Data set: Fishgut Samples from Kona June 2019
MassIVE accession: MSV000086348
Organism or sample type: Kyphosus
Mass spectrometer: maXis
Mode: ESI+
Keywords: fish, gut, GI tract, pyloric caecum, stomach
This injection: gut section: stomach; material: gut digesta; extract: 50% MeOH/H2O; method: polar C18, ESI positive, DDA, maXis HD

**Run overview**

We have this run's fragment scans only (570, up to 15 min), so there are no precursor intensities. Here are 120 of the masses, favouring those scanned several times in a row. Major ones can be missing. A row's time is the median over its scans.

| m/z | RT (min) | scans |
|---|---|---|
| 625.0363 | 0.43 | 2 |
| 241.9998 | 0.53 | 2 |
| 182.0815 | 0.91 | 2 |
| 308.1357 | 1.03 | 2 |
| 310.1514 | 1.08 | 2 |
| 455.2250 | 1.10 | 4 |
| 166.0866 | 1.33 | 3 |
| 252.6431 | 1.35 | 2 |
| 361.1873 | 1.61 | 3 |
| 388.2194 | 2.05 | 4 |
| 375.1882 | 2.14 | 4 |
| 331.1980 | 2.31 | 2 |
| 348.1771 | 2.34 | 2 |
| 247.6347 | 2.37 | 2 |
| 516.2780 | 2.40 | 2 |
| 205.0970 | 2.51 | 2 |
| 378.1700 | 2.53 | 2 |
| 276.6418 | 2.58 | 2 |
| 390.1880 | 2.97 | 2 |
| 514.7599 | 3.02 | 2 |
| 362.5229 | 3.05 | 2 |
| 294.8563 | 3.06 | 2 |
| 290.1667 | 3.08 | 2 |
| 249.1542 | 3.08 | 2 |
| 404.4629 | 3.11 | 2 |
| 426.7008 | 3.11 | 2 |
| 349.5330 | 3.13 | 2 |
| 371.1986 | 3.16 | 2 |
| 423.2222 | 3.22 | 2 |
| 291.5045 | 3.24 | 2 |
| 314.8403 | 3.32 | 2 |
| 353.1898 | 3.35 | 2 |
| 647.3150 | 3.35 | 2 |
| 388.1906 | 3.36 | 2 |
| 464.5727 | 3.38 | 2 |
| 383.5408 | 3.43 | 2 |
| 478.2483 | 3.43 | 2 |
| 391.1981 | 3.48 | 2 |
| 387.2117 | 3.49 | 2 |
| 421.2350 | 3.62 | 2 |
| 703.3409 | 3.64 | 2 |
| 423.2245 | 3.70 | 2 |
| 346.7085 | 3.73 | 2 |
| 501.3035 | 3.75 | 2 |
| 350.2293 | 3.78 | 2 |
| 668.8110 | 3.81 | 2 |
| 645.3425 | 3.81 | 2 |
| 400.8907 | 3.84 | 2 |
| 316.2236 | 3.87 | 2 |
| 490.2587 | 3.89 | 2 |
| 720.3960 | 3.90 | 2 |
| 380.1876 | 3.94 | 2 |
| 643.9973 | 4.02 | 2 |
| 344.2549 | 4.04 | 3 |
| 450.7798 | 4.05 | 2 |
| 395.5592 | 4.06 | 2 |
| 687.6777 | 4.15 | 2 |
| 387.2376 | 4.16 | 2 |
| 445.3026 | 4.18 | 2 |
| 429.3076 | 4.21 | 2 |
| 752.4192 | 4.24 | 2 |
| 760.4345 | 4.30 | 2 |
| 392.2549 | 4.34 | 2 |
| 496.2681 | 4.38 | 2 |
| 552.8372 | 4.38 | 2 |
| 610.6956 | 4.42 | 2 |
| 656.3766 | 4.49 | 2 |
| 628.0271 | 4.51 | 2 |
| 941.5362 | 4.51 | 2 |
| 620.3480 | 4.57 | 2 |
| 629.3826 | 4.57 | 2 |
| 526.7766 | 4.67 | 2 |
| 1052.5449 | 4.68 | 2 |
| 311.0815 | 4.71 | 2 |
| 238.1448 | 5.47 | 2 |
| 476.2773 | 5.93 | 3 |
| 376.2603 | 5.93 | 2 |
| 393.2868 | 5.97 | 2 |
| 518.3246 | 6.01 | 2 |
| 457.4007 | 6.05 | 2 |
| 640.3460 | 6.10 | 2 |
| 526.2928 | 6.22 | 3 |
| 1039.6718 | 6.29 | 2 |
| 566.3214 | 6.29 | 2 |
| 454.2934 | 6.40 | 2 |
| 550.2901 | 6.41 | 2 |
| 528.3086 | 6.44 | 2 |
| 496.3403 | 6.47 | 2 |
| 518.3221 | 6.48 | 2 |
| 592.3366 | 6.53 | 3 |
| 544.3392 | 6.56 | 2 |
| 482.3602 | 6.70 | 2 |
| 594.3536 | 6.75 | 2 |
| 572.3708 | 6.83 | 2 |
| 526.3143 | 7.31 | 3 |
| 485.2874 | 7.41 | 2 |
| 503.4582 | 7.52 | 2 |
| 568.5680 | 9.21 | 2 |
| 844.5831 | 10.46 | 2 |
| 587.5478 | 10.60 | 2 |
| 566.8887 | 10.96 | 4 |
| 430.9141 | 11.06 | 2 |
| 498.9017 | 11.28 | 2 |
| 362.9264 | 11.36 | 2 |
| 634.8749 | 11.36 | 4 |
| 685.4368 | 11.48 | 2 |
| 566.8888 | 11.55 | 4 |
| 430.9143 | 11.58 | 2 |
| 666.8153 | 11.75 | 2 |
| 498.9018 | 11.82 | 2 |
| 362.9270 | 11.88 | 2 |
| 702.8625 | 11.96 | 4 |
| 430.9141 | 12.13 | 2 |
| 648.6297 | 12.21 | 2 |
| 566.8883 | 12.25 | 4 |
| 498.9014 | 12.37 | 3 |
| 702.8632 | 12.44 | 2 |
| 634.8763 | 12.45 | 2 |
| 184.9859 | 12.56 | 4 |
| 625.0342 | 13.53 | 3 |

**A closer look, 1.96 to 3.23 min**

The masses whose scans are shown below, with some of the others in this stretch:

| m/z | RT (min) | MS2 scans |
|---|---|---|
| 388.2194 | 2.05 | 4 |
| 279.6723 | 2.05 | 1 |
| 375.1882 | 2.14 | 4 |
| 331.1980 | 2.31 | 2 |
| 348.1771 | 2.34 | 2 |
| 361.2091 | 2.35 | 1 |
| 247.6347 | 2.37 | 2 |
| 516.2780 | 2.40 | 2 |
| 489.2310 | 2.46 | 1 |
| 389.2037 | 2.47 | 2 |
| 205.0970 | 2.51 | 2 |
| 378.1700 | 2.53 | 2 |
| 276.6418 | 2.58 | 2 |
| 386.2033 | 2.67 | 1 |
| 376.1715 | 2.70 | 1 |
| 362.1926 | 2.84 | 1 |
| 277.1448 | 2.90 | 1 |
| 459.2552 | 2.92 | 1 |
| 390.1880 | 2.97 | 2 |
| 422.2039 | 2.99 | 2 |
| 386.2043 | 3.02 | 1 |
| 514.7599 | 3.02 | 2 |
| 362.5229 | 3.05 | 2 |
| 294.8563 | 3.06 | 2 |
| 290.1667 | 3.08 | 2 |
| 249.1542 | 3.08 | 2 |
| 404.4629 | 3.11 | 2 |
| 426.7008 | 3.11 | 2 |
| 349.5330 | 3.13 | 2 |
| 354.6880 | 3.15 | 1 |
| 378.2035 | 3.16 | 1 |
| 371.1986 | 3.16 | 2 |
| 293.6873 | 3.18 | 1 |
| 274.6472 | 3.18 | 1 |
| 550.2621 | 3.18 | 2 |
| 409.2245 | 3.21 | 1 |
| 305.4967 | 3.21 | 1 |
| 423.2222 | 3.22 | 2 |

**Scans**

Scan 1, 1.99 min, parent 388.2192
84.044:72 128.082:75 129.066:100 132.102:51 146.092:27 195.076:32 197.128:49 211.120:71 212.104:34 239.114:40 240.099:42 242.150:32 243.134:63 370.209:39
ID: Likely formula C16H29N5O6 ([M+H]+, ion C16H30N5O6+).
Fragment ions: 84.044 C4H6NO+; 128.082 C5H10N3O+; 129.066 C5H9N2O2+; 132.102 C6H14NO2+; 146.092 C5H12N3O2+; 195.076 C9H11N2O3+ (C7H19N3O3 lost); 197.128 C10H17N2O2+ (C6H13N3O4 lost); 211.120 C9H15N4O2+ (C7H15NO4 lost); 212.104 C9H14N3O3+ (C7H16N2O3 lost); 239.114 C10H15N4O3+ (C6H15NO3 lost); 242.150 C11H20N3O3+ (C5H10N2O3 lost); 243.134 C11H19N2O4+ (C5H11N3O2 lost); 370.209 C16H28N5O5+ (H2O lost)
Possible structures for C16H29N5O6 [M+H]+ (probability): Gln-Gln-Leu, CC(C)CC(NC(=O)C(CCC(N)=O)NC(=O)C(N)CCC(N)=O)C(=O)O 0.28; Gln-Gln-Ile, CCC(C)C(NC(=O)C(CCC(N)=O)NC(=O)C(N)CCC(N)=O)C(=O)O 0.15; not listed 0.57

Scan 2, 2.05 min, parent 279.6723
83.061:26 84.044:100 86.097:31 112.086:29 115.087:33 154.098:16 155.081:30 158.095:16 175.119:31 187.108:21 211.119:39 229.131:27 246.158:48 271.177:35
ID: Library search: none. No confident formula.

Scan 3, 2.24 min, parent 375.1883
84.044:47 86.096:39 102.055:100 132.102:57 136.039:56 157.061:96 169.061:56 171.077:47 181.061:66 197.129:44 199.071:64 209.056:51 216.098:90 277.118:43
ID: Likely formula C15H26N4O7 ([M+H]+, ion C15H27N4O7+).
Fragment ions: 84.044 C4H6NO+; 86.096 C5H12N+; 102.055 C4H8NO2+; 132.102 C6H14NO2+; 136.039 C7H6NO2+; 157.061 C6H9N2O3+; 169.061 C7H9N2O3+; 171.077 C7H11N2O3+; 181.061 C8H9N2O3+ (C7H18N2O4 lost); 197.129 C10H17N2O2+ (C5H10N2O5 lost); 199.071 C8H11N2O4+ (C7H16N2O3 lost); 216.098 C8H14N3O4+ (C7H13NO3 lost); 277.118 C14H17N2O4+
Possible structures for C15H26N4O7 [M+H]+ (probability): Asn-Glu-Leu, CC(C)CC(NC(=O)C(CCC(=O)O)NC(=O)C(N)CC(N)=O)C(=O)O 0.13; Asn-Glu-Ile, CCC(C)C(NC(=O)C(CCC(=O)O)NC(=O)C(N)CC(N)=O)C(=O)O 0.09; not listed 0.78

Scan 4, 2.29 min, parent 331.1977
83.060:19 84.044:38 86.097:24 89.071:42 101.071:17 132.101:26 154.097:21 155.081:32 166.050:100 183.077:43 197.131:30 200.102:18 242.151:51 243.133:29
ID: Likely formula C14H26N4O5 ([M+H]+, ion C14H27N4O5+).
Fragment ions: 83.060 C4H7N2+; 84.044 C4H6NO+; 86.097 C5H12N+; 89.071 C3H9N2O+; 101.071 C4H9N2O+; 154.097 C7H12N3O+ (C7H15NO4 lost); 155.081 C7H11N2O2+ (C7H16N2O3 lost); 166.050 C8H8NO3+; 183.077 C8H11N2O3+ (C6H16N2O2 lost); 200.102 C8H14N3O3+ (C6H13NO2 lost); 242.151 C11H20N3O3+ (C3H7NO2 lost)
Possible structures for C14H26N4O5 [M+H]+ (probability): Ala-Gln-Leu, CC(C)CC(NC(=O)C(CCC(N)=O)NC(=O)C(C)N)C(=O)O 0.27; Ala-Gln-Ile, CCC(C)C(NC(=O)C(CCC(N)=O)NC(=O)C(C)N)C(=O)O 0.05; not listed 0.68

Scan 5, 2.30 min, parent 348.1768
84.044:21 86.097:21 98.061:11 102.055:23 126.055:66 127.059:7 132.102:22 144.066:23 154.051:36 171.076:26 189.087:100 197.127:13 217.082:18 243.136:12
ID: Likely formula C14H25N3O7 ([M+H]+, ion C14H26N3O7+). Likely class: Carboxylic acids and derivatives.
Fragment ions: 84.044 C4H6NO+; 86.097 C5H12N+; 102.055 C4H8NO2+; 126.055 C6H8NO2+; 132.102 C6H14NO2+; 144.066 C6H10NO3+; 154.051 C7H8NO3+ (C7H18N2O4 lost); 189.087 C7H13N2O4+ (C7H13NO3 lost); 217.082 C8H13N2O5+ (C6H13NO2 lost); 243.136 C11H19N2O4+ (C3H7NO3 lost)
Possible structures for C14H25N3O7 [M+H]+ (probability): Ser-Glu-Leu, CC(C)CC(NC(=O)C(CCC(=O)O)NC(=O)C(N)CO)C(=O)O 0.24; Ser-Glu-Ile, CCC(C)C(NC(=O)C(CCC(=O)O)NC(=O)C(N)CO)C(=O)O 0.07; not listed 0.69

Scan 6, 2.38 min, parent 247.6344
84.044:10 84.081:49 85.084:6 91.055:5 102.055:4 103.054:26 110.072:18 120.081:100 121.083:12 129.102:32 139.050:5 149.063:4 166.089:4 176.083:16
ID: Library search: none. No confident formula.

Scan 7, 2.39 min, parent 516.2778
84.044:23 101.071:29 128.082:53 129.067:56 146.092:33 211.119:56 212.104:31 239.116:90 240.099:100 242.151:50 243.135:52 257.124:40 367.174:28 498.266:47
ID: Likely formula C21H37N7O8 ([M+H]+, ion C21H38N7O8+). Likely class: Polypeptides.
Fragment ions: 84.044 C4H6NO+; 101.071 C4H9N2O+; 128.082 C5H10N3O+; 129.067 C5H9N2O2+; 146.092 C5H12N3O2+; 212.104 C9H14N3O3+; 242.151 C11H20N3O3+; 498.266 C21H36N7O7+ (H2O lost)
Possible structures for C21H37N7O8 [M+H]+ (probability): CC(C)CC(NC(=O)C(CCC(N)=O)NC(=O)C(CCC(N)=O)NC(=O)C(N)CCC(N)=O)C(=O)O (in silico) 0.07; CCC(C)C(NC(=O)C(CCC(N)=O)NC(=O)C(CCC(N)=O)NC(=O)C(N)CCC(N)=O)C(=O)O (in silico) 0.05; not listed 0.88

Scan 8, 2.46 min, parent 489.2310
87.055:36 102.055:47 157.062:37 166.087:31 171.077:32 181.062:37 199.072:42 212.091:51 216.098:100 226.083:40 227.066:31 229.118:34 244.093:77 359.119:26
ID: Tentatively CCC(C)C(NC(=O)C(CC(N)=O)NC(=O)C(CCC(=O)O)NC(=O)C(N)CC(N)=O)C(=O)O or a related isomer (C19H32N6O9, [M+H]+).
Fragment ions: 87.055 C3H7N2O+; 102.055 C4H8NO2+; 157.062 C6H9N2O3+; 166.087 C9H12NO2+; 171.077 C7H11N2O3+; 181.062 C8H9N2O3+; 212.091 C10H14NO4+; 216.098 C8H14N3O4+; 226.083 C9H12N3O4+; 227.066 C9H11N2O5+; 229.118 C10H17N2O4+; 244.093 C9H14N3O5+; 359.119 C13H19N4O8+ (C6H14N2O lost)
Possible structures for C19H32N6O9 [M+H]+ (probability): CCC(C)C(NC(=O)C(CC(N)=O)NC(=O)C(CCC(=O)O)NC(=O)C(N)CC(N)=O)C(=O)O 0.25; CC(C)CC(NC(=O)C(CC(N)=O)NC(=O)C(CCC(=O)O)NC(=O)C(N)CC(N)=O)C(=O)O (in silico) 0.08; not listed 0.67

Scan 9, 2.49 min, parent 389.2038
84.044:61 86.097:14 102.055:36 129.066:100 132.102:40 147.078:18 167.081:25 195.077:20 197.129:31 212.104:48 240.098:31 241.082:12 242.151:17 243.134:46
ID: Tentatively Glu-Gln-Leu, CC(C)CC(NC(=O)C(CCC(N)=O)NC(=O)C(N)CCC(=O)O)C(=O)O or a related isomer (C16H28N4O7, [M+H]+). Likely class: Carboxylic acids and derivatives.
Fragment ions: 84.044 C4H6NO+; 86.097 C5H12N+; 102.055 C4H8NO2+; 129.066 C5H9N2O2+; 132.102 C6H14NO2+; 147.078 C5H11N2O3+; 167.081 C8H11N2O2+; 195.077 C9H11N2O3+ (C7H18N2O4 lost); 197.129 C10H17N2O2+ (C6H12N2O5 lost); 212.104 C9H14N3O3+ (C7H15NO4 lost); 240.098 C10H14N3O4+ (C6H15NO3 lost); 241.082 C10H13N2O5+ (C6H16N2O2 lost); 242.151 C11H20N3O3+ (C5H9NO4 lost); 243.134 C11H19N2O4+ (C5H10N2O3 lost)
Possible structures for C16H28N4O7 [M+H]+ (probability): Glu-Gln-Leu, CC(C)CC(NC(=O)C(CCC(N)=O)NC(=O)C(N)CCC(=O)O)C(=O)O 0.24; Glu-Gln-Ile, CCC(C)C(NC(=O)C(CCC(N)=O)NC(=O)C(N)CCC(=O)O)C(=O)O 0.06; Gln-Glu-Leu, CC(C)CC(NC(=O)C(CCC(=O)O)NC(=O)C(N)CCC(N)=O)C(=O)O 0.03; not listed 0.67

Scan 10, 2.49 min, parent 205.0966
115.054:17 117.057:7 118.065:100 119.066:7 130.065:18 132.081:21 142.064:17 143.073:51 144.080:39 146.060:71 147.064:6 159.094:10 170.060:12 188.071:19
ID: Tryptophan, C11H12N2O2, [M+H]+, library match (level 2). SMILES C(c1c[nH]c2ccccc12)C(N)C(=O)O. (Organoheterocyclic compounds > Indoles and derivatives).
Fragment ions: 115.054 C9H7+ (C2H6N2O2 lost); 118.065 C8H8N+ (C3H5NO2 lost); 130.065 C9H8N+ indolylmethyl (quinolinium); 132.081 C9H10N+ (C2H3NO2 lost); 143.073 C10H9N+•; 146.060 C9H8NO+ (C2H5NO lost); 170.060 C11H8NO+ (H2O + NH3 lost); 188.071 C11H10NO2+ (NH3 lost)

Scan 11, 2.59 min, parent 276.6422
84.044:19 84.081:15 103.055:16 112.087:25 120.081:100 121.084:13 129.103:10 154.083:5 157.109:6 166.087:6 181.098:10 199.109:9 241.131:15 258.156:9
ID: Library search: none. No confident formula.

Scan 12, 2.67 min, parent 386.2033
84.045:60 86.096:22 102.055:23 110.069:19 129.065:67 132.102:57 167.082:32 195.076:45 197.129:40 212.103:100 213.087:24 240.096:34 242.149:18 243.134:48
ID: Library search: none. No confident formula. Fragments with one fitting formula: 129.065 C5H9N2O2+, 102.055 C4H8NO2+, 86.096 C5H12N+, 84.045 C4H6NO+.

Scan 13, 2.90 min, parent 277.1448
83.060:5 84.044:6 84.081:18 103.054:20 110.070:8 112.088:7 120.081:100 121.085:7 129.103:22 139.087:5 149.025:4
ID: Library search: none. No confident formula. Fragments with one fitting formula: 103.054 C8H7+, 84.081 C5H10N+.

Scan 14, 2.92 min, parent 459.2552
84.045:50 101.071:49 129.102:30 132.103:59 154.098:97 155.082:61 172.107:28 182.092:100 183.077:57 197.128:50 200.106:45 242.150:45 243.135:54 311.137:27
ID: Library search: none. No confident formula. Fragments with one fitting formula: 172.107 C7H14N3O2+, 155.082 C7H11N2O2+, 132.103 C6H14NO2+, 101.071 C4H9N2O+, 84.045 C4H6NO+.

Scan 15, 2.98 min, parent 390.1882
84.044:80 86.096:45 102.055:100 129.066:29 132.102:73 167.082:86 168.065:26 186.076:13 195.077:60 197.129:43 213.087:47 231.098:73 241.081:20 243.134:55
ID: Tentatively Glu-Glu-Ile, CCC(C)C(NC(=O)C(CCC(=O)O)NC(=O)C(N)CCC(=O)O)C(=O)O or a related isomer (C16H27N3O8, [M+H]+).
Fragment ions: 84.044 C4H6NO+; 86.096 C5H12N+; 102.055 C4H8NO2+; 129.066 C5H9N2O2+; 132.102 C6H14NO2+; 167.082 C8H11N2O2+; 168.065 C8H10NO3+; 186.076 C8H12NO4+; 195.077 C9H11N2O3+ (C7H17NO5 lost); 197.129 C10H17N2O2+ (C6H11NO6 lost); 213.087 C9H13N2O4+ (C7H15NO4 lost); 231.098 C9H15N2O5+ (C7H13NO3 lost); 241.081 C10H13N2O5+ (C6H15NO3 lost); 243.134 C11H19N2O4+ (C5H9NO4 lost)

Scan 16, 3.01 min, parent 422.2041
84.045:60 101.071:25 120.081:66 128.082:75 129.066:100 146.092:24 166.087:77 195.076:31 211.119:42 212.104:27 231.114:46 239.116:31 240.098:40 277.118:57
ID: [M+H]+ of C19H27N5O6; probably Gln-Gln-Phe, NC(=O)CCC(N)C(=O)NC(CCC(N)=O)C(=O)NC(Cc1ccccc1)C(=O)O or a near isomer.
Fragment ions: 84.045 C4H6NO+; 101.071 C4H9N2O+; 128.082 C5H10N3O+; 129.066 C5H9N2O2+; 146.092 C5H12N3O2+; 166.087 C9H12NO2+; 195.076 C9H11N2O3+; 211.119 C9H15N4O2+; 212.104 C9H14N3O3+; 231.114 C13H15N2O2+ (C6H13N3O4 lost); 240.098 C10H14N3O4+ (C9H14N2O2 lost); 277.118 C14H17N2O4+ (C5H11N3O2 lost)

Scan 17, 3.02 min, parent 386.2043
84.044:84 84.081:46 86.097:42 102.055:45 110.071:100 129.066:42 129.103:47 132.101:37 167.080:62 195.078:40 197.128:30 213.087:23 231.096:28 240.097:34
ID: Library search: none. No confident formula. Fragments with one fitting formula: 129.066 C5H9N2O2+, 110.071 C5H8N3+, 102.055 C4H8NO2+, 86.097 C5H12N+, 84.081 C5H10N+, 84.044 C4H6NO+.

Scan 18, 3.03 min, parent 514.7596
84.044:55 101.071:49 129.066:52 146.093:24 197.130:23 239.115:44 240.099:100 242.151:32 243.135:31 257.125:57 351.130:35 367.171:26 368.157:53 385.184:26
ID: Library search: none. No confident formula. Fragments with one fitting formula: 129.066 C5H9N2O2+, 101.071 C4H9N2O+, 84.044 C4H6NO+.

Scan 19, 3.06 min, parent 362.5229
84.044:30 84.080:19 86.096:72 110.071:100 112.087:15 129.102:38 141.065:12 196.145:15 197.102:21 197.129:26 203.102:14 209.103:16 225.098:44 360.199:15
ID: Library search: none. No confident formula. Fragments with one fitting formula: 141.065 C6H9N2O2+, 112.087 C5H10N3+, 110.071 C5H8N3+, 86.096 C5H12N+, 84.080 C5H10N+, 84.044 C4H6NO+.

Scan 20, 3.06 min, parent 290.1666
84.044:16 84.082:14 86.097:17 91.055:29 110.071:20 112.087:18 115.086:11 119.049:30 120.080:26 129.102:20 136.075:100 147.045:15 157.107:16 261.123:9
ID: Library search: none. No confident formula. Fragments with one fitting formula: 112.087 C5H10N3+, 110.071 C5H8N3+, 91.055 C7H7+, 86.097 C5H12N+, 84.044 C4H6NO+.

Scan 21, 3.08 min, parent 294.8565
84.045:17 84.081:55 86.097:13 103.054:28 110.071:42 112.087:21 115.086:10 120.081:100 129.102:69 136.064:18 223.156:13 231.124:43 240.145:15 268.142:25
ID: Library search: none. No confident formula. Fragments with one fitting formula: 86.097 C5H12N+, 84.081 C5H10N+, 84.045 C4H6NO+.

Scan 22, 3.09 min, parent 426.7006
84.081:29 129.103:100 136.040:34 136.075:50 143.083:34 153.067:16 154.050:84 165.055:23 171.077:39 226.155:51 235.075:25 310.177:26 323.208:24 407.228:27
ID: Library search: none. No confident formula. Fragments with one fitting formula: 84.081 C5H10N+.

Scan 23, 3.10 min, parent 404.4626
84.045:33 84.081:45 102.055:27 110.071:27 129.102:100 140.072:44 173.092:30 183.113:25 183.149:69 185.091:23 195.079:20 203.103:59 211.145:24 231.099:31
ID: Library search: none. No confident formula. Fragments with one fitting formula: 173.092 C7H13N2O3+, 140.072 C7H10NO2+, 102.055 C4H8NO2+, 84.081 C5H10N+, 84.045 C4H6NO+.

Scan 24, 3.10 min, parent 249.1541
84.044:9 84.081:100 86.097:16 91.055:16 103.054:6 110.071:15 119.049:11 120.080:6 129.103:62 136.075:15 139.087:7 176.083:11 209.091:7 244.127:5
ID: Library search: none. No confident formula. Fragments with one fitting formula: 84.081 C5H10N+, 84.044 C4H6NO+.

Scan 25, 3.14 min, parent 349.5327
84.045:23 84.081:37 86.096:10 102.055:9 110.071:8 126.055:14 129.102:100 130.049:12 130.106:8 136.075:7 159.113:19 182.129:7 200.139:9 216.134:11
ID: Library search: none. No confident formula. Fragments with one fitting formula: 110.071 C5H8N3+, 102.055 C4H8NO2+, 86.096 C5H12N+, 84.081 C5H10N+, 84.045 C4H6NO+.

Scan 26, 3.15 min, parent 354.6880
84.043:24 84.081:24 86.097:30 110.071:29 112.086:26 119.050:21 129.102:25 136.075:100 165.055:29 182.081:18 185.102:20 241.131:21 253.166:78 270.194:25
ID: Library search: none. No confident formula. Fragments with one fitting formula: 112.086 C5H10N3+, 110.071 C5H8N3+, 86.097 C5H12N+, 84.081 C5H10N+.

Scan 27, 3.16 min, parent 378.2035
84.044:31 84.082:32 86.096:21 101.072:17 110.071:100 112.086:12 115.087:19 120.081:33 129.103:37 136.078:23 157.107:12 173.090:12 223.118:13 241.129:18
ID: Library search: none. No confident formula. Fragments with one fitting formula: 115.087 C5H11N2O+, 101.072 C4H9N2O+, 86.096 C5H12N+, 84.082 C5H10N+, 84.044 C4H6NO+.

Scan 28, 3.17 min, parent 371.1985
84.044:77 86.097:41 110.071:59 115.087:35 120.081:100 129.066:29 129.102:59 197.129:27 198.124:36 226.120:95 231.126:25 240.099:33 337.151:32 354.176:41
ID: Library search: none. No confident formula. Fragments with one fitting formula: 115.087 C5H11N2O+, 110.071 C5H8N3+, 86.097 C5H12N+, 84.044 C4H6NO+.

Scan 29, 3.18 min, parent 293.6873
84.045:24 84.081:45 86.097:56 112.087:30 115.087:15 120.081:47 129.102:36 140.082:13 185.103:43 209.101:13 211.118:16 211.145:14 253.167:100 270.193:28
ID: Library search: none. No confident formula. Fragments with one fitting formula: 86.097 C5H12N+, 84.081 C5H10N+, 84.045 C4H6NO+.

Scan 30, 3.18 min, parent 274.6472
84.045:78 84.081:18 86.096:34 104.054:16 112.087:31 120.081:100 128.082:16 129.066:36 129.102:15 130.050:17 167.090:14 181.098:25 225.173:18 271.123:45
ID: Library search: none. No confident formula.

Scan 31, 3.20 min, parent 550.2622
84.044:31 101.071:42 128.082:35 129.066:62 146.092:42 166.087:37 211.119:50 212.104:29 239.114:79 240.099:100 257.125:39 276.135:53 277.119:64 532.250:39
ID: Likely formula C24H35N7O8 ([M+H]+, ion C24H36N7O8+). Likely class: Polypeptides.
Fragment ions: 84.044 C4H6NO+; 101.071 C4H9N2O+; 128.082 C5H10N3O+; 129.066 C5H9N2O2+; 146.092 C5H12N3O2+; 166.087 C9H12NO2+; 211.119 C9H15N4O2+; 212.104 C9H14N3O3+; 276.135 C14H18N3O3+; 532.250 C24H34N7O7+ (H2O lost)
Possible structures for C24H35N7O8 [M+H]+ (probability): NC(=O)CCC(N)C(=O)NC(CCC(N)=O)C(=O)NC(CCC(N)=O)C(=O)NC(Cc1ccccc1)C(=O)O (in silico) 0.17; CC(NC(=O)CN)C(=O)NC(CCC(N)=O)C(=O)NC(CCC(N)=O)C(=O)NC(Cc1ccccc1)C(=O)O (in silico) 0.03; not listed 0.80

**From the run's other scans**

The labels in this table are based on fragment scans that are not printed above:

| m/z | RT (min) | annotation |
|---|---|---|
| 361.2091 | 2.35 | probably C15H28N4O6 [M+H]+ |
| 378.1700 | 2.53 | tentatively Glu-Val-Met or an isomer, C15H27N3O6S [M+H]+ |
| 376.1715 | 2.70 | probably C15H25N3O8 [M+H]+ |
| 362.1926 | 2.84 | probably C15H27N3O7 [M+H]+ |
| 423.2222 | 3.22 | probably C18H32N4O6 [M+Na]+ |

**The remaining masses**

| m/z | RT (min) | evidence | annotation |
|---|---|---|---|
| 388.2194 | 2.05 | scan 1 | probably C16H29N5O6 [M+H]+ |
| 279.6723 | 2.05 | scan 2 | not assigned |
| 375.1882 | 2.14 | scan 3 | probably C15H26N4O7 [M+H]+ |
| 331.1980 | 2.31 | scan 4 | probably C14H26N4O5 [M+H]+ |
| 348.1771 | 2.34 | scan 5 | probably C14H25N3O7 [M+H]+ |
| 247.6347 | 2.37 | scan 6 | not assigned |
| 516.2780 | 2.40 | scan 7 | probably C21H37N7O8 [M+H]+ |
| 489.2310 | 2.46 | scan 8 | tentatively CCC(C)C(NC(=O)C(CC(N)=O)NC(=O)C(CCC(=O)O)NC(=O)C(N)CC(N)=O)C(=O)O or an isomer, C19H32N6O9 [M+H]+ |
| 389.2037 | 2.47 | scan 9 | tentatively Glu-Gln-Leu or an isomer, C16H28N4O7 [M+H]+ |
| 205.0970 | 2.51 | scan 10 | putatively Tryptophan, C11H12N2O2 [M+H]+ |
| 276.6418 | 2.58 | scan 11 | not assigned |
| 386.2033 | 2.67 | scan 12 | not assigned |
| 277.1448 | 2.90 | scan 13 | not assigned |
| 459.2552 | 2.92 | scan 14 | not assigned |
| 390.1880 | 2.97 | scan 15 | tentatively Glu-Glu-Ile or an isomer, C16H27N3O8 [M+H]+ |
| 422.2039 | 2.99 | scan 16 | likely Gln-Gln-Phe or an isomer, C19H27N5O6 [M+H]+ |
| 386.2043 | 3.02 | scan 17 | not assigned |
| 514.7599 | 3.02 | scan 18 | not assigned |
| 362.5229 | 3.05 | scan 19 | not assigned |
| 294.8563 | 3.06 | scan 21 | not assigned |
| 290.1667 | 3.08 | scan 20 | not assigned |
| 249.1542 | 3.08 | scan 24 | not assigned |
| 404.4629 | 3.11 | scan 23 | not assigned |
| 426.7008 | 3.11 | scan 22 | not assigned |
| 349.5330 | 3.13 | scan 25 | not assigned |
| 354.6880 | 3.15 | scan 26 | not assigned |
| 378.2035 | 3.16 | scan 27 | not assigned |
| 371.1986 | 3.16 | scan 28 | not assigned |
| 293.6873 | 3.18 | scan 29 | not assigned |
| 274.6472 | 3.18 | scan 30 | not assigned |
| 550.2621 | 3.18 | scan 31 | probably C24H35N7O8 [M+H]+ |
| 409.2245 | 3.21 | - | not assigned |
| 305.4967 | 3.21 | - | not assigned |